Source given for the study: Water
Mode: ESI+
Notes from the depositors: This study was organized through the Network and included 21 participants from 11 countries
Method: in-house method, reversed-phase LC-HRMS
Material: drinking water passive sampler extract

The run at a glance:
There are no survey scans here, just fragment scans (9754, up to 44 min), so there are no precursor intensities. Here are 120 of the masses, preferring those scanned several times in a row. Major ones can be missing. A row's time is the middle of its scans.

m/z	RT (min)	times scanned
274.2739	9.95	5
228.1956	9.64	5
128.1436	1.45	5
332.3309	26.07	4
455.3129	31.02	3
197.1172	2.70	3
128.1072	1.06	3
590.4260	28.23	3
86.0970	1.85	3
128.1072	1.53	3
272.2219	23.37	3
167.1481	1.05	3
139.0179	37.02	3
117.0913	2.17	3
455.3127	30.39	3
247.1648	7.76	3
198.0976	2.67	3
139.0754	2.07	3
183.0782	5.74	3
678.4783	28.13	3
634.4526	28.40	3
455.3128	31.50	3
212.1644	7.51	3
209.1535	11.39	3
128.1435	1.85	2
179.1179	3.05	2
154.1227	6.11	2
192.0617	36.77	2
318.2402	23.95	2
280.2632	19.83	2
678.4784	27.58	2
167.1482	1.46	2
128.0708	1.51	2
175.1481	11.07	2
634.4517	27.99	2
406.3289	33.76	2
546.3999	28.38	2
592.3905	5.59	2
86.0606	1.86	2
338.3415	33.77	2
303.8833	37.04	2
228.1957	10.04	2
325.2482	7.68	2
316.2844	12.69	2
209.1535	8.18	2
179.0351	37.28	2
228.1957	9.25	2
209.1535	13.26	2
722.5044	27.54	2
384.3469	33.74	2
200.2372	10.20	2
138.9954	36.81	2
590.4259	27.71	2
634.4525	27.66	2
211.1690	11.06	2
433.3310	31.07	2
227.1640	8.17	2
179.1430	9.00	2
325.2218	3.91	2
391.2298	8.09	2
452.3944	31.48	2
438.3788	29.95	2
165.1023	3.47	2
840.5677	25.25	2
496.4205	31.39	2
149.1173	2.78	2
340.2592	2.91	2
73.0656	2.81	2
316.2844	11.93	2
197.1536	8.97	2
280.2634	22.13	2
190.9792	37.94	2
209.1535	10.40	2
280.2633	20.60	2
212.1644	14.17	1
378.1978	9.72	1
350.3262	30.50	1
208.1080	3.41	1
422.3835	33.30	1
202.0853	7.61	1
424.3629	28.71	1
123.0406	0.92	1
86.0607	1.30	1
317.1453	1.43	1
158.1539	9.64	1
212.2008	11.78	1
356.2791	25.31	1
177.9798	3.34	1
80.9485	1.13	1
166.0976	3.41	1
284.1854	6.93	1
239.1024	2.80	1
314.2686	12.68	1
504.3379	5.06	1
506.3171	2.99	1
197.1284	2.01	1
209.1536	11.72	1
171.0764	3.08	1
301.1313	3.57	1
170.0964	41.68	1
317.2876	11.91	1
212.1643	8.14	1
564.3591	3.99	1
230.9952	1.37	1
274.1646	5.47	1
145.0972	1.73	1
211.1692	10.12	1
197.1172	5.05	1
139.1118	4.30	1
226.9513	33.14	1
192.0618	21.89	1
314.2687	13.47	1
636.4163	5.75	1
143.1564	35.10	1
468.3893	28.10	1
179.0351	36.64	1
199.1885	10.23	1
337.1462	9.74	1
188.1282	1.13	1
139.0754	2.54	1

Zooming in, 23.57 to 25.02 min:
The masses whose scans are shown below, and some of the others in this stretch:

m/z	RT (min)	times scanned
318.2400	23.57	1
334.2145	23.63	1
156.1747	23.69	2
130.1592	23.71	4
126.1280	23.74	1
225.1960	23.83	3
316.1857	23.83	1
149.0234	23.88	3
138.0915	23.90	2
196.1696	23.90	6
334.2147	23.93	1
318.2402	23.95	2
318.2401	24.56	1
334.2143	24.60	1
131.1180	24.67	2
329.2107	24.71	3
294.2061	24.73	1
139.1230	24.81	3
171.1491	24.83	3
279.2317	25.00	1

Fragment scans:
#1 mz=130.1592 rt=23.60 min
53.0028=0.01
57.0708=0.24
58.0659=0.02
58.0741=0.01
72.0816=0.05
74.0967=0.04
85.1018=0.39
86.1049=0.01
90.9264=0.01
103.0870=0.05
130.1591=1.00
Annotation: Composition C8H20N+; not identified further. Class: Organonitrogen compounds.
Annotated peaks: 130.1591 = C8H20N+ precursor | 85.1018 = C6H13+ (C2H7N lost) | 74.0967 = C4H12N+ (C4H8 lost) | 72.0816 = C4H10N+ (C4H10 lost) | 58.0659 = C3H8N+ (C5H12 lost) | 57.0708 = C4H9+ (C4H11N lost)

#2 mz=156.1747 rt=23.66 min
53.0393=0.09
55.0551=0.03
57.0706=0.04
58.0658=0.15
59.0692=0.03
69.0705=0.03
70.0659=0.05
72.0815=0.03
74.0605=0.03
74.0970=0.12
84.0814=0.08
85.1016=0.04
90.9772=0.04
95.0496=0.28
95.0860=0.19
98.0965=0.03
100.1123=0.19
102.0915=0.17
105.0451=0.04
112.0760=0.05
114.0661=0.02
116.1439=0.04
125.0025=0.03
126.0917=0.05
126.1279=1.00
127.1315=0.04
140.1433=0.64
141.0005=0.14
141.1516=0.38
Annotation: Composition C10H22N+; not identified further.
Ranked candidates for C10H22N [M]+: 1,1,4,4-tetramethylazepan-1-ium, CC1(C)CCC[N+](C)(C)CC1: 9% | 1,1,2,2,3,3-hexamethylpyrrolidin-1-ium, CC1(C)CC[N+](C)(C)C1(C)C: 4% | none of these: 87%
Annotated peaks: 140.1433 = C9H18N+ (CH4 lost) | 126.1279 = C8H16N+ (C2H6 lost) | 100.1123 = C6H14N+ (C4H8 lost) | 84.0814 = C5H10N+ (C5H12 lost) | 74.0970 = C4H12N+ (C6H10 lost) | 70.0659 = C4H8N+ (C6H14 lost) | 58.0658 = C3H8N+ (C7H14 lost) | 53.0393 = C4H5+

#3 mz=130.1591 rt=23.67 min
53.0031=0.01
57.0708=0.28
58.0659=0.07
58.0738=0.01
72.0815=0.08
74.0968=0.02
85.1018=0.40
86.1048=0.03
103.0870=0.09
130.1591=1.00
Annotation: Composition C8H20N+; not identified further. Class: Organonitrogen compounds.
Annotated peaks: 130.1591 = C8H20N+ precursor | 85.1018 = C6H13+ (C2H7N lost) | 74.0968 = C4H12N+ (C4H8 lost) | 72.0815 = C4H10N+ (C4H10 lost) | 58.0659 = C3H8N+ (C5H12 lost) | 57.0708 = C4H9+ (C4H11N lost)

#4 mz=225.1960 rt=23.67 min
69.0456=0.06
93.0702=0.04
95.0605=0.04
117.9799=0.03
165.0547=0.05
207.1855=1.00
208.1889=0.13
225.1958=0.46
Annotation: C13H25N2O+; most likely C13H24N2O as [M+H]+. No structure assigned.
Ranked candidates for C13H24N2O [M+H]+: 1-(1H-imidazol-2-yl)decan-1-ol, CCCCCCCCCC(O)c1ncc[nH]1: 36% | 1-(1H-imidazol-2-yl)decan-2-ol, CCCCCCCCC(O)Cc1ncc[nH]1: 12% | CCCCCCCCCC(O)c1cnc[nH]1 (in silico): 4% | none of these: 48%
Annotated peaks: 225.1958 = C13H25N2O+ precursor | 207.1855 = C13H23N2+ (H2O lost) | 95.0605 = C5H7N2+ | 69.0456 = C3H5N2+

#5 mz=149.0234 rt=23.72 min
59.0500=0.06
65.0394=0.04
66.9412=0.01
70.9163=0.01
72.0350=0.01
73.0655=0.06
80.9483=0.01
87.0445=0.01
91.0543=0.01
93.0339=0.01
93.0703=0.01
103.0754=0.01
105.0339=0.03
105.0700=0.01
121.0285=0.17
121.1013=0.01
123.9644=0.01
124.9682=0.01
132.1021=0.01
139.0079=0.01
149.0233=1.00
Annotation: Composition C8H5O3+; not identified further.
Annotated peaks: 149.0233 = C8H5O3+ precursor | 121.0285 = C7H5O2+ (CO lost) | 105.0339 = C7H5O+ (CO2 lost) | 93.0339 = C6H5O+ (C2O2 lost) | 65.0394 = C5H5+ (C3O3 lost)

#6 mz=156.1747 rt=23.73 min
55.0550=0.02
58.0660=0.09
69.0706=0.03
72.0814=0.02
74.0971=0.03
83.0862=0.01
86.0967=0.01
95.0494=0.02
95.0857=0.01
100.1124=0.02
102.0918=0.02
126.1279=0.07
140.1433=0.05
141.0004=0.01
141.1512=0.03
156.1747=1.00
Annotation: Composition C10H22N+; not identified further.
Ranked candidates for C10H22N [M]+: 1,1,4,4-tetramethylazepan-1-ium, CC1(C)CCC[N+](C)(C)CC1: 10% | 1,1,2,2,3,3-hexamethylpyrrolidin-1-ium, CC1(C)CC[N+](C)(C)C1(C)C: 4% | none of these: 86%
Annotated peaks: 156.1747 = C10H22N+ precursor | 140.1433 = C9H18N+ (CH4 lost) | 126.1279 = C8H16N+ (C2H6 lost) | 100.1124 = C6H14N+ (C4H8 lost) | 86.0967 = C5H12N+ (C5H10 lost) | 83.0862 = C6H11+ (C4H11N lost) | 74.0971 = C4H12N+ (C6H10 lost) | 72.0814 = C4H10N+ (C6H12 lost) | 69.0706 = C5H9+ (C5H13N lost) | 58.0660 = C3H8N+ (C7H14 lost) | 55.0550 = C4H7+

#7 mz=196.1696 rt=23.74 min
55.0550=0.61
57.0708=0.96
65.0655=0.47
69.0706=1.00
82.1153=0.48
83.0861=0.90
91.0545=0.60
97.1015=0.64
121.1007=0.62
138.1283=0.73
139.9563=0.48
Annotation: Composition C12H22NO+; not identified further.
Ranked candidates for C12H21NO [M+H]+: Cornifronin A, CCCCC(C)C=C(C)C=CC(N)=O: 16% | none of these: 84%
Annotated peaks: 138.1283 = C9H16N+ (C3H6O lost) | 121.1007 = C9H13+ (C3H9NO lost) | 97.1015 = C7H13+ (C5H9NO lost) | 91.0545 = C7H7+ | 83.0861 = C6H11+ | 69.0706 = C5H9+ | 57.0708 = C4H9+ | 55.0550 = C4H7+

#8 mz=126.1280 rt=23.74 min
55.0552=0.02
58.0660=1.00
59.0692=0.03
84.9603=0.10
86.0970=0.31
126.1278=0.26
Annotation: Composition C8H16N+; not identified further. May be an in-source fragment.
Annotated peaks: 126.1278 = C8H16N+ precursor | 86.0970 = C5H12N+ (C3H4 lost) | 58.0660 = C3H8N+ (C5H8 lost)

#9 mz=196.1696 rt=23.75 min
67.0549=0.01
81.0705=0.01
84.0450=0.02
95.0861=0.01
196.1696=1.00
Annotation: Composition C12H22NO+; not identified further.
Ranked candidates for C12H21NO [M+H]+: N-prop-2-ynylnonanamide, C#CCNC(=O)CCCCCCCC: 7% | CCCCCC=CCC1CCC(=O)N1 (in silico): 5% | none of these: 88%
Annotated peaks: 196.1696 = C12H22NO+ precursor | 95.0861 = C7H11+ | 84.0450 = C4H6NO+ | 81.0705 = C6H9+ | 67.0549 = C5H7+

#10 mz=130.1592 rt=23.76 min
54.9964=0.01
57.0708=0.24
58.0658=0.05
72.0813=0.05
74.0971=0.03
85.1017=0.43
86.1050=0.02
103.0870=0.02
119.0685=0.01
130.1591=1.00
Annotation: Composition C8H20N+; not identified further.
Annotated peaks: 130.1591 = C8H20N+ precursor | 85.1017 = C6H13+ (C2H7N lost) | 74.0971 = C4H12N+ (C4H8 lost) | 72.0813 = C4H10N+ (C4H10 lost) | 58.0658 = C3H8N+ (C5H12 lost) | 57.0708 = C4H9+ (C4H11N lost)

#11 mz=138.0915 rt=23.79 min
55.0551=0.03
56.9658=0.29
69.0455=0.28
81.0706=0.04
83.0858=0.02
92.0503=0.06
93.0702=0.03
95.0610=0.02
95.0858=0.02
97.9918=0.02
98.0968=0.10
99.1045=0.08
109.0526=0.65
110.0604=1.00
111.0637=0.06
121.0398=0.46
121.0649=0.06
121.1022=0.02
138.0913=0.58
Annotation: C8H12NO+; most likely C8H11NO as [M+H]+. No structure assigned.
Ranked candidates for C8H11NO [M+H]+: 4-(ethylamino)phenol, CCNc1ccc(O)cc1: 15% | none of these: 85%
Annotated peaks: 138.0913 = C8H12NO+ precursor | 121.0649 = C8H9O+ (NH3 lost) | 110.0604 = C6H8NO+ (C2H4 lost) | 109.0526 = C6H7NO+• | 92.0503 = C6H6N+ (C2H6O lost)

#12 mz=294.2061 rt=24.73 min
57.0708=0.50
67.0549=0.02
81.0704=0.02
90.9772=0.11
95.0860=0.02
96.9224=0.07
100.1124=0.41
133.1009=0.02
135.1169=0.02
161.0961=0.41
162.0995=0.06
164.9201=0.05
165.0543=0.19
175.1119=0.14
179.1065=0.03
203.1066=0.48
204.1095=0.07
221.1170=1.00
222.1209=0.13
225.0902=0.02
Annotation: Composition C17H28NO3+; not identified further.
Annotated peaks: 221.1170 = C13H17O3+ (C4H11N lost) | 175.1119 = C12H15O+ | 165.0543 = C9H9O3+ | 161.0961 = C11H13O+ | 100.1124 = C6H14N+ | 57.0708 = C4H9+

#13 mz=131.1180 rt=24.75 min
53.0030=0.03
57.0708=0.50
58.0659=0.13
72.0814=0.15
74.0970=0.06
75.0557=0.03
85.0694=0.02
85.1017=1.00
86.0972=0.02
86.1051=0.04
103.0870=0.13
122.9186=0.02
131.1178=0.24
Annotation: C6H15N2O+; most likely C6H14N2O as [M+H]+. No structure assigned.

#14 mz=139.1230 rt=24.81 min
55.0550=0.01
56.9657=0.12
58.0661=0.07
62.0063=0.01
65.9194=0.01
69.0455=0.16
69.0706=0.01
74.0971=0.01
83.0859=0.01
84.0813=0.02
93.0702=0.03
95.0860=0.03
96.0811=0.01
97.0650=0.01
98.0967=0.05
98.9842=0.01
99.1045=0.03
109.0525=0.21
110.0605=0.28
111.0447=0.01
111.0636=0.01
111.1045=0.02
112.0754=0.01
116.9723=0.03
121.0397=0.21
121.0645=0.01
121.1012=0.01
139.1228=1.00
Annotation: Ion formula probably C8H15N2+. The call may need more than this one scan.

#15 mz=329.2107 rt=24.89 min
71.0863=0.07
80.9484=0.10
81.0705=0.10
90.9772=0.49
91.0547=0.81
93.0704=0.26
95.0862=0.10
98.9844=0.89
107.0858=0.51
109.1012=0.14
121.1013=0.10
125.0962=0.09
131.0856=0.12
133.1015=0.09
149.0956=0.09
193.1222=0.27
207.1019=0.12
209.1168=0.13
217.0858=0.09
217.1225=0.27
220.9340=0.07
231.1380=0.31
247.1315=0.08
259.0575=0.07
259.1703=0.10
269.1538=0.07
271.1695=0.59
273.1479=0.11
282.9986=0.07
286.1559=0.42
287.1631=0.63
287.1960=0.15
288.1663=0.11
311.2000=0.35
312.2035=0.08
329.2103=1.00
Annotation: C21H29O3+; most likely C21H28O3 as [M+H]+. No structure assigned.
Ranked candidates for C21H28O3 [M+H]+: CCCCCc1cc(O)c2c(c1)OC(C)(C)C1=C2C(=O)C(C)CC1: 8% | CCCCCc1cc(O)c2c(c1)OC(C)(C)C1=C2CC(C)CC1=O: 8% | none of these: 84%
Annotated peaks: 329.2103 = C21H29O3+ precursor | 311.2000 = C21H27O2+ (H2O lost) | 286.1559 = C18H22O3+• | 273.1479 = C17H21O3+ (C4H8 lost) | 271.1695 = C18H23O2+ (C3H6O lost) | 269.1538 = C18H21O2+ (C3H8O lost) | 259.1703 = C17H23O2+ (C4H6O lost) | 231.1380 = C15H19O2+ (C6H10O lost) | 217.1225 = C14H17O2+ | 217.0858 = C13H13O3+ | 209.1168 = C12H17O3+ | 207.1019 = C12H15O3+ | 193.1222 = C12H17O2+ | 149.0956 = C10H13O+ | 133.1015 = C10H13+ | 131.0856 = C10H11+ | 125.0962 = C8H13O+ | 121.1013 = C9H13+ | 109.1012 = C8H13+ | 107.0858 = C8H11+ | 95.0862 = C7H11+ | 93.0704 = C7H9+ | 91.0547 = C7H7+ | 81.0705 = C6H9+ | 71.0863 = C5H11+

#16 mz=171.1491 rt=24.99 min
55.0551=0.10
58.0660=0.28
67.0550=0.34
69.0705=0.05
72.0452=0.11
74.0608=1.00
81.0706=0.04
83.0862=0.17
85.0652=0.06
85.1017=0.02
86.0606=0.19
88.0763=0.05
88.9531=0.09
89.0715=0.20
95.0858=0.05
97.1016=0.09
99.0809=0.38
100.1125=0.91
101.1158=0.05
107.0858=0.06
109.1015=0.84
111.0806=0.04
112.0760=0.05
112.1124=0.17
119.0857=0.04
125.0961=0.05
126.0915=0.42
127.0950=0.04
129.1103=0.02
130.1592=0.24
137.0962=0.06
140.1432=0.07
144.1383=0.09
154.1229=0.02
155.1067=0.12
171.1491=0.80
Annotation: C9H19N2O+; most likely C9H18N2O as [M+H]+. No structure assigned.
Annotated peaks: 171.1491 = C9H19N2O+ precursor | 144.1383 = C8H18NO+ (HCN lost) | 126.0915 = C7H12NO+ (C2H7N lost) | 125.0961 = C8H13O+ (CH6N2 lost) | 112.1124 = C7H14N+ (C2H5NO lost) | 112.0760 = C6H10NO+ (C3H9N lost) | 111.0806 = C7H11O+ (C2H8N2 lost) | 109.1015 = C8H13+ (CH6N2O lost) | 107.0858 = C8H11+ | 100.1125 = C6H14N+ (C3H5NO lost) | 99.0809 = C6H11O+ (C3H8N2 lost) | 97.1016 = C7H13+ (C2H6N2O lost) | 95.0858 = C7H11+ (C2H8N2O lost) | 89.0715 = C3H9N2O+ (C6H10 lost) | 88.0763 = C4H10NO+ (C5H9N lost) | 86.0606 = C4H8NO+ (C5H11N lost) | 85.0652 = C5H9O+ (C4H10N2 lost) | 83.0862 = C6H11+ (C3H8N2O lost) | 81.0706 = C6H9+ (C3H10N2O lost) | 74.0608 = C3H8NO+ (C6H11N lost) | 72.0452 = C3H6NO+ (C6H13N lost) | 69.0705 = C5H9+ | 67.0550 = C5H7+ | 58.0660 = C3H8N+ | 55.0551 = C4H7+

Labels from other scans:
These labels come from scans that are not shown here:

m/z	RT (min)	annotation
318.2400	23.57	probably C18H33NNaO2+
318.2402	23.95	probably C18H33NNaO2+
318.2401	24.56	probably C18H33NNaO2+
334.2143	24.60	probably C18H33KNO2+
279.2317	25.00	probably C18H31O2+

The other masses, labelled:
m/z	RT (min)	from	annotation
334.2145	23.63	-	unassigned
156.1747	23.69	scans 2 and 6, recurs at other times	C10H22N+ (perhaps background, or a peak's tail)
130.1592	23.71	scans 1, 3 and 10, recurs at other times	C8H20N+ (perhaps background, or a peak's tail)
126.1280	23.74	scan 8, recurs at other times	probably C8H16N+ (perhaps background, or a peak's tail)
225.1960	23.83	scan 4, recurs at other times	probably C13H24N2O [M+H]+ (perhaps background, or a peak's tail)
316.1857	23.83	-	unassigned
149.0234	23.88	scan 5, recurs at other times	C8H5O3+ (perhaps background, or a peak's tail)
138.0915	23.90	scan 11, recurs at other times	probably C8H11NO [M+H]+ (perhaps background, or a peak's tail)
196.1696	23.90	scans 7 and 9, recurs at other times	C12H22NO+ (perhaps background, or a peak's tail)
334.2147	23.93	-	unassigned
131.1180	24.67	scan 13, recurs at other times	probably C6H14N2O [M+H]+ (perhaps background, or a peak's tail)
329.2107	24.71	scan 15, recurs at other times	probably C21H28O3 [M+H]+ (perhaps background, or a peak's tail)
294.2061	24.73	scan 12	C17H28NO3+
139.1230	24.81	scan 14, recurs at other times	tentatively C8H15N2+ (perhaps background, or a peak's tail)
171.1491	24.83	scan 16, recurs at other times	probably C9H18N2O [M+H]+ (perhaps background, or a peak's tail)